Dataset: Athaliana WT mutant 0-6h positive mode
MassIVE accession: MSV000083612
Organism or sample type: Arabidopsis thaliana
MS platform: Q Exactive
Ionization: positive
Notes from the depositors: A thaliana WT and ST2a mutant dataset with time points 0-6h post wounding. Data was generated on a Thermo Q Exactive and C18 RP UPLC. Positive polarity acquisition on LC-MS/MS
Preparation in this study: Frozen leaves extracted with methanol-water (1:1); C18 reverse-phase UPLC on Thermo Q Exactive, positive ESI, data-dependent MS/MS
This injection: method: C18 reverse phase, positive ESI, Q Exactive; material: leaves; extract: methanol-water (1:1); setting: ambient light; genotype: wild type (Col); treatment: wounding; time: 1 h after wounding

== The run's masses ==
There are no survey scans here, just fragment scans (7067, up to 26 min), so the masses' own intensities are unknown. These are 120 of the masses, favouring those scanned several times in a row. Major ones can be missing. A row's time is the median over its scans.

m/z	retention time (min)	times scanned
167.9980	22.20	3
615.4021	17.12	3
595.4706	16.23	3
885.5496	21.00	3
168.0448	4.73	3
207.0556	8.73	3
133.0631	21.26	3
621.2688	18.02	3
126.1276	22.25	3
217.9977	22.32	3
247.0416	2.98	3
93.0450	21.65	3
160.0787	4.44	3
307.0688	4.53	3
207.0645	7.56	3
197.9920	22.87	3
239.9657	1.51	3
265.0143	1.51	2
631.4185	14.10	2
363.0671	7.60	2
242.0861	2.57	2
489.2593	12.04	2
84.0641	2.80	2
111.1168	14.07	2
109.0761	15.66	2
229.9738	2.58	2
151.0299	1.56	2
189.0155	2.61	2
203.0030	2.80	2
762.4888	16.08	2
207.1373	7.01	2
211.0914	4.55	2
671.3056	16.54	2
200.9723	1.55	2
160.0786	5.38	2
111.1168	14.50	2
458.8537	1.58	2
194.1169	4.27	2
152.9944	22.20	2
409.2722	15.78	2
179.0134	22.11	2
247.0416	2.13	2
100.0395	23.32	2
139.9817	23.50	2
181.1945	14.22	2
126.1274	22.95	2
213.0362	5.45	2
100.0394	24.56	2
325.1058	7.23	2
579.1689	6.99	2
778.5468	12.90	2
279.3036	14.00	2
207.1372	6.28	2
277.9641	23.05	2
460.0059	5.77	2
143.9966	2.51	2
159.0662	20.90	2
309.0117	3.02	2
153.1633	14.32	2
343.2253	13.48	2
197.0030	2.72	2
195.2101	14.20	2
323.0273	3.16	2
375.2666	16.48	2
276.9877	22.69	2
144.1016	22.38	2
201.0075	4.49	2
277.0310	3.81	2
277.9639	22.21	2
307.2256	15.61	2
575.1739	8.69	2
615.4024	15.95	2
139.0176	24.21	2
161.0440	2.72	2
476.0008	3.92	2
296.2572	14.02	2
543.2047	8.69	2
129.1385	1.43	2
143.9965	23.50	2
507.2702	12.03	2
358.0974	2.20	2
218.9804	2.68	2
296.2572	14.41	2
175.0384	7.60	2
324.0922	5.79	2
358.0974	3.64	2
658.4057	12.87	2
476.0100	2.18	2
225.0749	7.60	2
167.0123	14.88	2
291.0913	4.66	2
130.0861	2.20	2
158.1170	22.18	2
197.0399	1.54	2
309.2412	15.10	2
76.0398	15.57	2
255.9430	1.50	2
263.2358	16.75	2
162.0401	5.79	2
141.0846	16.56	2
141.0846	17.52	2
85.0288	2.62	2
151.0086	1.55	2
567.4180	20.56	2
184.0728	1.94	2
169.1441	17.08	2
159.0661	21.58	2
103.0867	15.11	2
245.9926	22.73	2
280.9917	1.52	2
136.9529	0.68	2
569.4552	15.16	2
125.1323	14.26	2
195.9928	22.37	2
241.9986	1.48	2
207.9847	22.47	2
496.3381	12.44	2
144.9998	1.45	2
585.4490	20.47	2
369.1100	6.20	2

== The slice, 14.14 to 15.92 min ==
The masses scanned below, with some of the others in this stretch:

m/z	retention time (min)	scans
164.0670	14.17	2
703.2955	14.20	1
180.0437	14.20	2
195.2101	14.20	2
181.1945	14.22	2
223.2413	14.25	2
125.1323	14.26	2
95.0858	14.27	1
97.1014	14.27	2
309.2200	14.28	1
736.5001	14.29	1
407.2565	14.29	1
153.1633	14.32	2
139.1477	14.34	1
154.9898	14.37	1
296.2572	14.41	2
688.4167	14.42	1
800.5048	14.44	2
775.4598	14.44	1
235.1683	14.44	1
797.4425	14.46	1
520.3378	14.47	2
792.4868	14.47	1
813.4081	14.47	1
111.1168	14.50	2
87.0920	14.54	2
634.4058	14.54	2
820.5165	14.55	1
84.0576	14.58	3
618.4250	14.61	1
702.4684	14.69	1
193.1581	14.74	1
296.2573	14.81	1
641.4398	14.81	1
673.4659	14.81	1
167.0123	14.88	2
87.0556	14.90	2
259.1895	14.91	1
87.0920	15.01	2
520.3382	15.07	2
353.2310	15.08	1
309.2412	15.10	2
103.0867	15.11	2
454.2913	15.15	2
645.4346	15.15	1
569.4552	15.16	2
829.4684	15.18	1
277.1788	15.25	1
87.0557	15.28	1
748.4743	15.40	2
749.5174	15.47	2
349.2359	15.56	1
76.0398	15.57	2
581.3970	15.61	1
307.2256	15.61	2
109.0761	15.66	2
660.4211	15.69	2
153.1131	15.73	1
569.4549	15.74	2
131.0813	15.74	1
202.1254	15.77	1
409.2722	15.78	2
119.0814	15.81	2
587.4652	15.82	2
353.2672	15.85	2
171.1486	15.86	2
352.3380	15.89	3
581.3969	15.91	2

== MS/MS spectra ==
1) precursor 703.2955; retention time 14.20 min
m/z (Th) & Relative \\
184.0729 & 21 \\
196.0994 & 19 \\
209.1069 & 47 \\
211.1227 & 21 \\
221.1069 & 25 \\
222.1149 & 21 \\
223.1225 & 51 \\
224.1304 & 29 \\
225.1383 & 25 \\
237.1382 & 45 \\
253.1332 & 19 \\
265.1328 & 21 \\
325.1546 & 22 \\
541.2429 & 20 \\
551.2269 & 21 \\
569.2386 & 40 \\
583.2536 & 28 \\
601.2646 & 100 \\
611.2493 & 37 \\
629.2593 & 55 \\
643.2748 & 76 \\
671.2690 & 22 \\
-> Ion formula probably C37H43N4O10+.
Peaks: 601.2646 C30H39N3O10+•; 325.1546 C19H21N2O3+; 253.1332 C16H17N2O+; 225.1383 C15H17N2+; 224.1304 C15H16N2+•; 223.1225 C15H15N2+; 222.1149 C15H14N2+•; 221.1069 C15H13N2+; 211.1227 C14H15N2+; 209.1069 C14H13N2+; 196.0994 C13H12N2+•

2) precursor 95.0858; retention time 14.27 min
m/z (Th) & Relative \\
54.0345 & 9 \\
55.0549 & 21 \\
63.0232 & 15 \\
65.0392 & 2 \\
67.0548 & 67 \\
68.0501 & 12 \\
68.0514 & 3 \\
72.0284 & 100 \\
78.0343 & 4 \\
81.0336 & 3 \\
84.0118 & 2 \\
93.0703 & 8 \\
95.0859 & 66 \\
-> Ion formula probably C7H11+.

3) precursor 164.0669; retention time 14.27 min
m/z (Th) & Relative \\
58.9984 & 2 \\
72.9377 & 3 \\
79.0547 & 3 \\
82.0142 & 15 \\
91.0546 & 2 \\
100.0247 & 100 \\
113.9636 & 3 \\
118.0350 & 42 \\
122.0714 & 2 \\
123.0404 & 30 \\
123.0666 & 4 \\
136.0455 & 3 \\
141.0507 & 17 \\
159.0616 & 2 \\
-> Reads as magnesium adduct ion (MgC6H10N3O+).

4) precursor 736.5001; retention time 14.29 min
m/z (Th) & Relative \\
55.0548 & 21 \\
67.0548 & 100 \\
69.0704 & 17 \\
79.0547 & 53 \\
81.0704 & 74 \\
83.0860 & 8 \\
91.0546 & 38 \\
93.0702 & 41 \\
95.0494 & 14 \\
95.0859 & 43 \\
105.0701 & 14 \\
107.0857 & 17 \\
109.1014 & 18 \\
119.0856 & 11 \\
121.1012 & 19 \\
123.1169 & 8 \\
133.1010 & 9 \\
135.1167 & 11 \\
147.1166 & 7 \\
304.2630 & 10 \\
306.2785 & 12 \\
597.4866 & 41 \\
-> Fragments with one fitting formula: 147.1166 C11H15+, 135.1167 C10H15+, 133.1010 C10H13+, 123.1169 C9H15+, 121.1012 C9H13+, 119.0856 C9H11+, 109.1014 C8H13+, 107.0857 C8H11+, 105.0701 C8H9+, 95.0859 C7H11+, 95.0494 C6H7O+, 93.0702 C7H9+, 91.0546 C7H7+, 83.0860 C6H11+, 81.0704 C6H9+, 79.0547 C6H7+, 69.0704 C5H9+, 67.0548 C5H7+, 55.0548 C4H7+. Often a marker: 91.0546 (benzyl or tropylium); isomers are possible.

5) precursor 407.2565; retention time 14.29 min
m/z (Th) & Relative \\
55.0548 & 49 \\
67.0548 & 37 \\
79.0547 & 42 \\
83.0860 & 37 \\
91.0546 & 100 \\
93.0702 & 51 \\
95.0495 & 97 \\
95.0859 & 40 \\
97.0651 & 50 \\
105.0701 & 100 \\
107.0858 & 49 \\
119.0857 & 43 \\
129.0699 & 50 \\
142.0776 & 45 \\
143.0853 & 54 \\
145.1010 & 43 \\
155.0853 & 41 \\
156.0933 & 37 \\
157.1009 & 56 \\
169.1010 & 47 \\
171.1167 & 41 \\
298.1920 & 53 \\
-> Candidate ion formulas, none certain: C27H35O3+, score 0.88. Assuming C27H35O3+: fragment formulas: 171.1167 C13H15+, 169.1010 C13H13+, 157.1009 C12H13+, 155.0853 C12H11+, 145.1010 C11H13+, 143.0853 C11H11+, 129.0699 C10H9+, 119.0857 C9H11+, 107.0858 C8H11+, 105.0701 C8H9+, 97.0651 C6H9O+, 95.0859 C7H11+, 95.0495 C6H7O+, 93.0702 C7H9+, 91.0546 C7H7+, 83.0860 C6H11+, 79.0547 C6H7+, 67.0548 C5H7+, 55.0548 C4H7+.

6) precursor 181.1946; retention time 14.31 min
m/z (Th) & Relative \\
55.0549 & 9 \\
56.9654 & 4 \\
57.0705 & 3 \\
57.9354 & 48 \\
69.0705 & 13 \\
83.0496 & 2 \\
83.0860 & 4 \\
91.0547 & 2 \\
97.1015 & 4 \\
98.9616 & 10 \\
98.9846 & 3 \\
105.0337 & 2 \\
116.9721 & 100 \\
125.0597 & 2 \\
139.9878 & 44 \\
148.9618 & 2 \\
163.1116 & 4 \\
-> Fragments with one fitting formula: 69.0705 C5H9+, 55.0549 C4H7+.

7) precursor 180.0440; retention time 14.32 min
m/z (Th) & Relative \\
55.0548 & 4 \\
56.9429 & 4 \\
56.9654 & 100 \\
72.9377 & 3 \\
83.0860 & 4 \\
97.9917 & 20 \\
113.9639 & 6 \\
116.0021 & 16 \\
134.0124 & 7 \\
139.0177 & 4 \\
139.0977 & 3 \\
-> Reads as calcium adduct ion (CaC6H10N3O+).

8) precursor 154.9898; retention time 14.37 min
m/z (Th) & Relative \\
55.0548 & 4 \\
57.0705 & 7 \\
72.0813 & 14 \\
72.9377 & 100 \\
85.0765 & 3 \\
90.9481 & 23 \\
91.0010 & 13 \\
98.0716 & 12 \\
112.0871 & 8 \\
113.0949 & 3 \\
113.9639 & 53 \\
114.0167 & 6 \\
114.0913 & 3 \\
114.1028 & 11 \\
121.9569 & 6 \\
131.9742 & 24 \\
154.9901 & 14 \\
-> Reads as iron adduct ion (FeC4H7N2O+).

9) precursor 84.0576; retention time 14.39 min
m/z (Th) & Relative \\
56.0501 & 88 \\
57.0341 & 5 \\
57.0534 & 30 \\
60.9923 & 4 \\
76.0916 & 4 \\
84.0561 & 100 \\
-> C3H6N3+; most likely C3H5N3 as [M+H]+. No structure assigned.

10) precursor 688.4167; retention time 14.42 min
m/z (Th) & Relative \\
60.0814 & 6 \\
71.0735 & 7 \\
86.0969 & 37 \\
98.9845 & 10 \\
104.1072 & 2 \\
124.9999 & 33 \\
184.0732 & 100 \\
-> Ion formula probably C33H64NNaO10P+. Class: Glycerophospholipids.
Peaks: 86.0969 C5H12N+; 60.0814 C3H10N+

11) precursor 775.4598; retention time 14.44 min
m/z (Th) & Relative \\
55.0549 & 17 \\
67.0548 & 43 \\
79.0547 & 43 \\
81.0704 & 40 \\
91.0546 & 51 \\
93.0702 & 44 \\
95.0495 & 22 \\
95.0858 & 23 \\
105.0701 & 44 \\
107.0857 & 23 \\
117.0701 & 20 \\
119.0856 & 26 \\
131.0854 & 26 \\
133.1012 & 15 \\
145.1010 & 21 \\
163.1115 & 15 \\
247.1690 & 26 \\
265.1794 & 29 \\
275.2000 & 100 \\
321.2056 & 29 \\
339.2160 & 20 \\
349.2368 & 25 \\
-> Ion formula probably C43H67O12+. This ion alone may not settle the call.
Peaks: 349.2368 C21H33O4+; 339.2160 C19H31O5+; 321.2056 C19H29O4+; 265.1794 C16H25O3+; 247.1690 C16H23O2+; 163.1115 C11H15O+; 145.1010 C11H13+; 133.1012 C10H13+; 131.0854 C10H11+; 119.0856 C9H11+; 117.0701 C9H9+; 107.0857 C8H11+; 105.0701 C8H9+; 95.0858 C7H11+; 95.0495 C6H7O+; 93.0702 C7H9+; 91.0546 C7H7+; 81.0704 C6H9+; 79.0547 C6H7+; 67.0548 C5H7+; 55.0549 C4H7+

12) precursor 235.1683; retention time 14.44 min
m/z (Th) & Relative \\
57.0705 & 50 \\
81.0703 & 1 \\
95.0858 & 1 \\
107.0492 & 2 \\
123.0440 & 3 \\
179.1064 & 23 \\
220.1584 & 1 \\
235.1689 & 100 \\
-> Tentatively 3,5-Ditert-butyl-4-hydroxybenzaldehyde, CC(C)(C)c1cc(C=O)cc(C(C)(C)C)c1O (C15H22O2, [M+H]+).
Peaks: 235.1689 C15H23O2+ precursor; 179.1064 C11H15O2+ (loss of C4H8); 123.0440 C7H7O2+; 57.0705 C4H9+
Structure candidates for C15H22O2 [M+H]+, most likely first: 60% 3,5-Ditert-butyl-4-hydroxybenzaldehyde, CC(C)(C)c1cc(C=O)cc(C(C)(C)C)c1O; 6% 3,5-Di-tert-butylsalicylaldehyde, CC(C)(C)c1cc(C=O)c(O)c(C(C)(C)C)c1; 34% none of these

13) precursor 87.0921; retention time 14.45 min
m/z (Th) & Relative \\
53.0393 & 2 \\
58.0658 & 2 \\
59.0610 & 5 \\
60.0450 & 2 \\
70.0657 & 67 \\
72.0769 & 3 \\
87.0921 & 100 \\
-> Precursor loses NH3 to 70.0657. Fragments with one fitting formula: 70.0657 C4H8N+, 59.0610 C2H7N2+. Often a marker: 70.0657 (proline immonium); isomers are possible.

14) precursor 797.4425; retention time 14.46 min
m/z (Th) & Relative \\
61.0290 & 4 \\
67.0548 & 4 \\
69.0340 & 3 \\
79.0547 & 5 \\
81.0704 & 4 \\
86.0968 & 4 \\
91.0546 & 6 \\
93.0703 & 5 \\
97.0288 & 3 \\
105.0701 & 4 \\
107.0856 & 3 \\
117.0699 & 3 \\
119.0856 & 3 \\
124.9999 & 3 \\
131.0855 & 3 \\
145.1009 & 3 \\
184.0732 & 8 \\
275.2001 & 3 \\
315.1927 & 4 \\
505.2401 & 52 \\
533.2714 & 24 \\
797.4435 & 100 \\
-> [M+Na]+ of C43H66O12; a weak lead is arabidopside A, CCC=CCC1C(=O)C=CC1CCCCCCCC(=O)OCC(COC1OC(CO)C(O)C(O)C1O)OC(=O)CCCCCC1C=CC(=O)C1CC=CCC or something close to it.
Peaks: 797.4435 C43H66NaO12+ precursor; 533.2714 C27H42NaO9+; 505.2401 C25H38NaO9+; 315.1927 C18H28NaO3+; 275.2001 C18H27O2+; 145.1009 C11H13+; 131.0855 C10H11+; 119.0856 C9H11+; 117.0699 C9H9+; 107.0856 C8H11+; 105.0701 C8H9+; 97.0288 C5H5O2+; 93.0703 C7H9+; 91.0546 C7H7+; 81.0704 C6H9+; 79.0547 C6H7+; 69.0340 C4H5O+; 67.0548 C5H7+; 61.0290 C2H5O2+
Structure candidates for C43H66O12 [M+Na]+, most likely first: 29% arabidopside A, CCC=CCC1C(=O)C=CC1CCCCCCCC(=O)OCC(COC1OC(CO)C(O)C(O)C1O)OC(=O)CCCCCC1C=CC(=O)C1CC=CCC; 4% CCC=CCC1C(=O)C=CC1CCCCCCCC(=O)OC(COC(=O)CCCCCC1C=CC(=O)C1CC=CCC)COC1OC(CO)C(O)C(O)C1O (in silico); 67% none of these

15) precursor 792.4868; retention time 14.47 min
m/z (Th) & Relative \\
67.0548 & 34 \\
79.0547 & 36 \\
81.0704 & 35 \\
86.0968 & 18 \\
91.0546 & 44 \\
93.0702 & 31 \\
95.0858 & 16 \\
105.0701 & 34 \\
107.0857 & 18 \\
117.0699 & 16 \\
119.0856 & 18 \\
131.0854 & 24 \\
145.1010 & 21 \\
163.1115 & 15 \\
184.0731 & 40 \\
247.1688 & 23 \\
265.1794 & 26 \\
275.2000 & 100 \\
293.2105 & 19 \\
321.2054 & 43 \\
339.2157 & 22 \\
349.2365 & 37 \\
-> Elutes with scan 14, and together they fit one molecule, C43H66O12, as [M+Na]+ there and [M+NH4]+ here. From this scan alone: Fragments with one fitting formula: 145.1010 C11H13+, 131.0854 C10H11+, 119.0856 C9H11+, 117.0699 C9H9+, 107.0857 C8H11+, 105.0701 C8H9+, 95.0858 C7H11+, 93.0702 C7H9+, 91.0546 C7H7+, 86.0968 C5H12N+, 81.0704 C6H9+, 79.0547 C6H7+, 67.0548 C5H7+. Often a marker: 91.0546 (benzyl or tropylium); isomers are possible.

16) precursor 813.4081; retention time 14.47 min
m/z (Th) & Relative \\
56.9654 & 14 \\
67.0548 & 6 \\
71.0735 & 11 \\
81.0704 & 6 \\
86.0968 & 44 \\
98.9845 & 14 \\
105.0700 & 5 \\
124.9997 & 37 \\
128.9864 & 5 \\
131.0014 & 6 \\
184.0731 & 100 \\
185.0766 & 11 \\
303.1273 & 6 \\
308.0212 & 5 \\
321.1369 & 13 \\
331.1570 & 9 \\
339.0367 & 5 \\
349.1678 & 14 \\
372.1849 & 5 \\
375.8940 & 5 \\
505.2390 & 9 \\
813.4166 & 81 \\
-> Fragments with one fitting formula: 105.0700 C8H9+, 86.0968 C5H12N+, 81.0704 C6H9+, 67.0548 C5H7+.

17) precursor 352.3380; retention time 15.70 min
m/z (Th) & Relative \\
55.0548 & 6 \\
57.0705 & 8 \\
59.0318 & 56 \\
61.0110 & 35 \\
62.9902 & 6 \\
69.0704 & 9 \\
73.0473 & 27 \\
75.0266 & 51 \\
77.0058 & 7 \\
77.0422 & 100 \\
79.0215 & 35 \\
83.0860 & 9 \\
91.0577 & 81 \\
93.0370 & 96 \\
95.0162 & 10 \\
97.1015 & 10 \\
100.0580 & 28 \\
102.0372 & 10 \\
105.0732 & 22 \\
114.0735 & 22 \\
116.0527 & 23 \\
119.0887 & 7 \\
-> Fragments with one fitting formula: 97.1015 C7H13+, 83.0860 C6H11+, 69.0704 C5H9+, 57.0705 C4H9+, 55.0548 C4H7+.

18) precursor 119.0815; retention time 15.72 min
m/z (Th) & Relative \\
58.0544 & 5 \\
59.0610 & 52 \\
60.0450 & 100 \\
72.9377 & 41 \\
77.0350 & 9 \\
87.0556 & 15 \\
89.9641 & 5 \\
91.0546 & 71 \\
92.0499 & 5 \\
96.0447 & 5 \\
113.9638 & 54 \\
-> Ion formula probably C4H11N2O2+. This spectrum alone may not be enough to confirm it.
Peaks: 87.0556 C3H7N2O+ (loss of CH4O); 60.0450 C2H6NO+ (loss of C2H5NO); 59.0610 C2H7N2+ (loss of C2H4O2)

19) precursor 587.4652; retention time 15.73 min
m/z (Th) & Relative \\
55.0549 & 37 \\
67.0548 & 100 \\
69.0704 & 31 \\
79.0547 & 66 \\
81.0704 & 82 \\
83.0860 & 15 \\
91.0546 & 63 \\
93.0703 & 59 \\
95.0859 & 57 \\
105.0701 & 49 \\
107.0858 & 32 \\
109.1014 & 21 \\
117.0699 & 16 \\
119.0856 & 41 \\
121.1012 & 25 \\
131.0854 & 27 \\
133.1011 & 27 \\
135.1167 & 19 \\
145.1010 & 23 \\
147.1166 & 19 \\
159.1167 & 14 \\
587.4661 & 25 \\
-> Ion formula probably C37H63O5+.
Peaks: 587.4661 C37H63O5+ precursor; 159.1167 C12H15+; 147.1166 C11H15+; 145.1010 C11H13+; 135.1167 C10H15+; 133.1011 C10H13+; 131.0854 C10H11+; 121.1012 C9H13+; 119.0856 C9H11+; 117.0699 C9H9+; 109.1014 C8H13+; 107.0858 C8H11+; 105.0701 C8H9+; 95.0859 C7H11+; 93.0703 C7H9+; 91.0546 C7H7+; 83.0860 C6H11+; 81.0704 C6H9+; 79.0547 C6H7+; 69.0704 C5H9+; 67.0548 C5H7+; 55.0549 C4H7+

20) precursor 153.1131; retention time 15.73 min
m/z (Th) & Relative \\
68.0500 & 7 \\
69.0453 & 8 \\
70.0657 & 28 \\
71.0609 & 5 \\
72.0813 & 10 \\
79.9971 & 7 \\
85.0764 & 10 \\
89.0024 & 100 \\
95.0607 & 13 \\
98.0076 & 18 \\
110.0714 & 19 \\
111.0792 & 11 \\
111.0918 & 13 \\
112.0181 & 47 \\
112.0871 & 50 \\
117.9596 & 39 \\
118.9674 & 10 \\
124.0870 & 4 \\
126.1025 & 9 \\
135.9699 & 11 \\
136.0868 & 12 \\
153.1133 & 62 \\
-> Composition C7H13N4+; not identified further. Much of the strong signal is not assigned to this ion.

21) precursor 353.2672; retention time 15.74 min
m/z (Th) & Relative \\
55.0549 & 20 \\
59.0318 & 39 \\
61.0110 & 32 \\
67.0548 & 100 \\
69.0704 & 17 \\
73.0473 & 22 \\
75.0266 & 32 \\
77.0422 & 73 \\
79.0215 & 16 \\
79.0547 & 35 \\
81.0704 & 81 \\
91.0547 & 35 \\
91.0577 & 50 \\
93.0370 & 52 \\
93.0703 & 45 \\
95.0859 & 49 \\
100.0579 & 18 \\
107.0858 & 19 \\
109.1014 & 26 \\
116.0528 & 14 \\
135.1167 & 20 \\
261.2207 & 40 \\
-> A weak lead: MG 18:3, C21H36O4, [M+H]+.
Peaks: 135.1167 C10H15+; 109.1014 C8H13+; 107.0858 C8H11+; 95.0859 C7H11+; 93.0703 C7H9+; 91.0547 C7H7+; 81.0704 C6H9+; 79.0547 C6H7+; 69.0704 C5H9+; 67.0548 C5H7+; 55.0549 C4H7+

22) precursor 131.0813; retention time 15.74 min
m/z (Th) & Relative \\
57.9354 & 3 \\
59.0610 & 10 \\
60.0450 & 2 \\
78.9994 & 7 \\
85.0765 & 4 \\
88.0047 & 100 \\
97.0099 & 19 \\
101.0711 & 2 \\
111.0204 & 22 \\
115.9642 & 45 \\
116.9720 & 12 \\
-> Ion formula probably C5H11N2O2+. This spectrum alone may not be enough to confirm it. Much of the strong signal is not assigned to this ion.

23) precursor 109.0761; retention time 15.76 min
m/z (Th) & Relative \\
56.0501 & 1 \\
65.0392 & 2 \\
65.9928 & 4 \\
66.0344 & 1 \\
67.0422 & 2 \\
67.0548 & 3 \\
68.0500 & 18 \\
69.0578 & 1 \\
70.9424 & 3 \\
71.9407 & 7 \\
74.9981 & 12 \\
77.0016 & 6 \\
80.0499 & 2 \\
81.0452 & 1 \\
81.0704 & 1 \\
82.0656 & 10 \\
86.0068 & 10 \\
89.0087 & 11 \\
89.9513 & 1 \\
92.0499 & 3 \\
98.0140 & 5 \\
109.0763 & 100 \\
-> Composition C6H9N2+; not identified further. Possibly formed in the source.

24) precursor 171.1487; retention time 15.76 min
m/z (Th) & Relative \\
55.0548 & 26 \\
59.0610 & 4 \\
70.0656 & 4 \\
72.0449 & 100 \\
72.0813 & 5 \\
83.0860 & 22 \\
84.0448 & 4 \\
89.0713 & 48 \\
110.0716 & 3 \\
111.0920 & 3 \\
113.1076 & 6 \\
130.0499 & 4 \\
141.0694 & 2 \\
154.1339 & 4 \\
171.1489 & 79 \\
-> C9H19N2O+; most likely C9H18N2O as [M+H]+. No structure assigned.
Peaks: 171.1489 C9H19N2O+ precursor; 113.1076 C6H13N2+ (loss of C3H6O); 89.0713 C3H9N2O+ (loss of C6H10); 84.0448 C4H6NO+ (loss of C5H13N); 83.0860 C6H11+ (loss of C3H8N2O); 72.0813 C4H10N+ (loss of C5H9NO); 72.0449 C3H6NO+ (loss of C6H13N); 55.0548 C4H7+
Structure candidates for C9H18N2O [M+H]+, most likely first: 27% 3-Cyclohexyl-1,1-dimethylurea, CN(C)C(=O)NC1CCCCC1; 73% none of these

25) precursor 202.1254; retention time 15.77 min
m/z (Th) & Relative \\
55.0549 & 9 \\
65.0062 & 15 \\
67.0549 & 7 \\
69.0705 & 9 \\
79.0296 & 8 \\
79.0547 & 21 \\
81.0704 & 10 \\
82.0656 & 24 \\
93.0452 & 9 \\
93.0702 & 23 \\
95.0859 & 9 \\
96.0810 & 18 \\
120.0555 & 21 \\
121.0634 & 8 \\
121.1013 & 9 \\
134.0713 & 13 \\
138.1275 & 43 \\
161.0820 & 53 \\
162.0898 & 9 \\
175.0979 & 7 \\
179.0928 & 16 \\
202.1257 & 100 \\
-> C10H20NOS+; most likely C10H19NOS as [M+H]+. No structure assigned.
Peaks: 202.1257 C10H20NOS+ precursor; 138.1275 C9H16N+ (loss of CH4OS); 121.1013 C9H13+; 96.0810 C6H10N+; 95.0859 C7H11+; 93.0702 C7H9+; 82.0656 C5H8N+; 81.0704 C6H9+; 79.0547 C6H7+; 69.0705 C5H9+; 67.0549 C5H7+; 65.0062 CH5OS+; 55.0549 C4H7+
Structure candidates for C10H19NOS [M+H]+, most likely first: 43% 9-methanesulfinylnonanenitrile, C[S+]([O-])CCCCCCCCC#N; 57% none of these

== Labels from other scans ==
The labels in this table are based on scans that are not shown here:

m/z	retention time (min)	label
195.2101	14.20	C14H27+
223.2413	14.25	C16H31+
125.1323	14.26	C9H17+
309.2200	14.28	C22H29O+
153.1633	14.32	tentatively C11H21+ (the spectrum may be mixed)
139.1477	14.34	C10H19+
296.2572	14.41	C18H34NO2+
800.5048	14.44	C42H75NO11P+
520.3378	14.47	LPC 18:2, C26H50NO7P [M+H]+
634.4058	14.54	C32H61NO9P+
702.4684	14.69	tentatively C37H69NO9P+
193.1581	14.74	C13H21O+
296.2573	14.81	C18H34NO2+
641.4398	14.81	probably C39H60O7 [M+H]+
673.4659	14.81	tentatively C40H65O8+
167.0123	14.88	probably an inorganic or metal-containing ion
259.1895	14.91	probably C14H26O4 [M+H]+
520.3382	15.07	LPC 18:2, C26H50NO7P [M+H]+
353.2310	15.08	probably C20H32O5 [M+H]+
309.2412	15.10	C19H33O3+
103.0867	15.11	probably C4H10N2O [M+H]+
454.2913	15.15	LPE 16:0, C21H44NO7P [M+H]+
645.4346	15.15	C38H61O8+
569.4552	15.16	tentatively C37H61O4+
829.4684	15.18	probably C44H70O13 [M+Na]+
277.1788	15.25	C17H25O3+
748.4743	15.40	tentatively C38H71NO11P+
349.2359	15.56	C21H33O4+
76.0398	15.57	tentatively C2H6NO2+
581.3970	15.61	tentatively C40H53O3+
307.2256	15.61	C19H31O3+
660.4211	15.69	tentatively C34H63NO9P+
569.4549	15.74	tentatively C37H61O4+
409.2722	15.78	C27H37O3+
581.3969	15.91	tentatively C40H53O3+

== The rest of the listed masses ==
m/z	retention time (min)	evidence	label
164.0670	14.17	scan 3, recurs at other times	probably a magnesium adduct ion (perhaps background, or a peak's tail)
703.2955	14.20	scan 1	tentatively C37H43N4O10+
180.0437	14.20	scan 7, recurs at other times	probably a calcium adduct ion (perhaps background, or a peak's tail)
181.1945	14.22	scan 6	unassigned
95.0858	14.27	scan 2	tentatively C7H11+
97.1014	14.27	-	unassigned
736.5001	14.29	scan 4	unassigned
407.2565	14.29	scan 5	unassigned
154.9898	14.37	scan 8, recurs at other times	probably an iron adduct ion (perhaps background, or a peak's tail)
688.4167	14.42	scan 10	tentatively C33H64NNaO10P+
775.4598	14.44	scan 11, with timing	probably [M+H]+ of the molecule that gives 797.4425 (tentatively arabidopside A or an isomer)
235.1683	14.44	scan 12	tentatively 3,5-Ditert-butyl-4-hydroxybenzaldehyde, C15H22O2 [M+H]+, usually a lab contaminant
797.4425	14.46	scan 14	tentatively arabidopside A or an isomer, C43H66O12 [M+Na]+
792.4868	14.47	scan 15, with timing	probably [M+NH4]+ of the molecule that gives 797.4425 (tentatively arabidopside A or an isomer)
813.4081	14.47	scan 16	unassigned
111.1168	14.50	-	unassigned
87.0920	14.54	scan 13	unassigned
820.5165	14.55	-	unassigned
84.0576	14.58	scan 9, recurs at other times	probably C3H5N3 [M+H]+ (perhaps background, or a peak's tail)
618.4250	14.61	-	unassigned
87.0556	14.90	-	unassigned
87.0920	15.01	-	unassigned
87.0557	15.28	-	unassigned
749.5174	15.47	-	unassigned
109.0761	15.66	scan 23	probably C6H9N2+
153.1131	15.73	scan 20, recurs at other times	probably C7H13N4+ (the spectrum may be mixed) (perhaps background, or a peak's tail)
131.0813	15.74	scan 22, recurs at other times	tentatively C5H11N2O2+ (the spectrum may be mixed) (perhaps background, or a peak's tail)
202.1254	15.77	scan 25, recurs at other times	probably C10H19NOS [M+H]+ (perhaps background, or a peak's tail)
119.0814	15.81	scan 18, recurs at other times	tentatively C4H11N2O2+ (perhaps background, or a peak's tail)
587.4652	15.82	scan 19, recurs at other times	tentatively C37H63O5+ (perhaps background, or a peak's tail)
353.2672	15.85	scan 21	tentatively MG 18:3, C21H36O4 [M+H]+
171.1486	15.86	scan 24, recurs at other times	probably C9H18N2O [M+H]+ (perhaps background, or a peak's tail)
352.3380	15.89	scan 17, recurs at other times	unassigned (perhaps background, or a peak's tail)

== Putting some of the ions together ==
- At 14.46 min, 3 masses probably come from one molecule, tentatively arabidopside A or an isomer (C43H66O12): 797.4425 [M+Na]+, 775.4598 [M+H]+ and 792.4868 [M+NH4]+.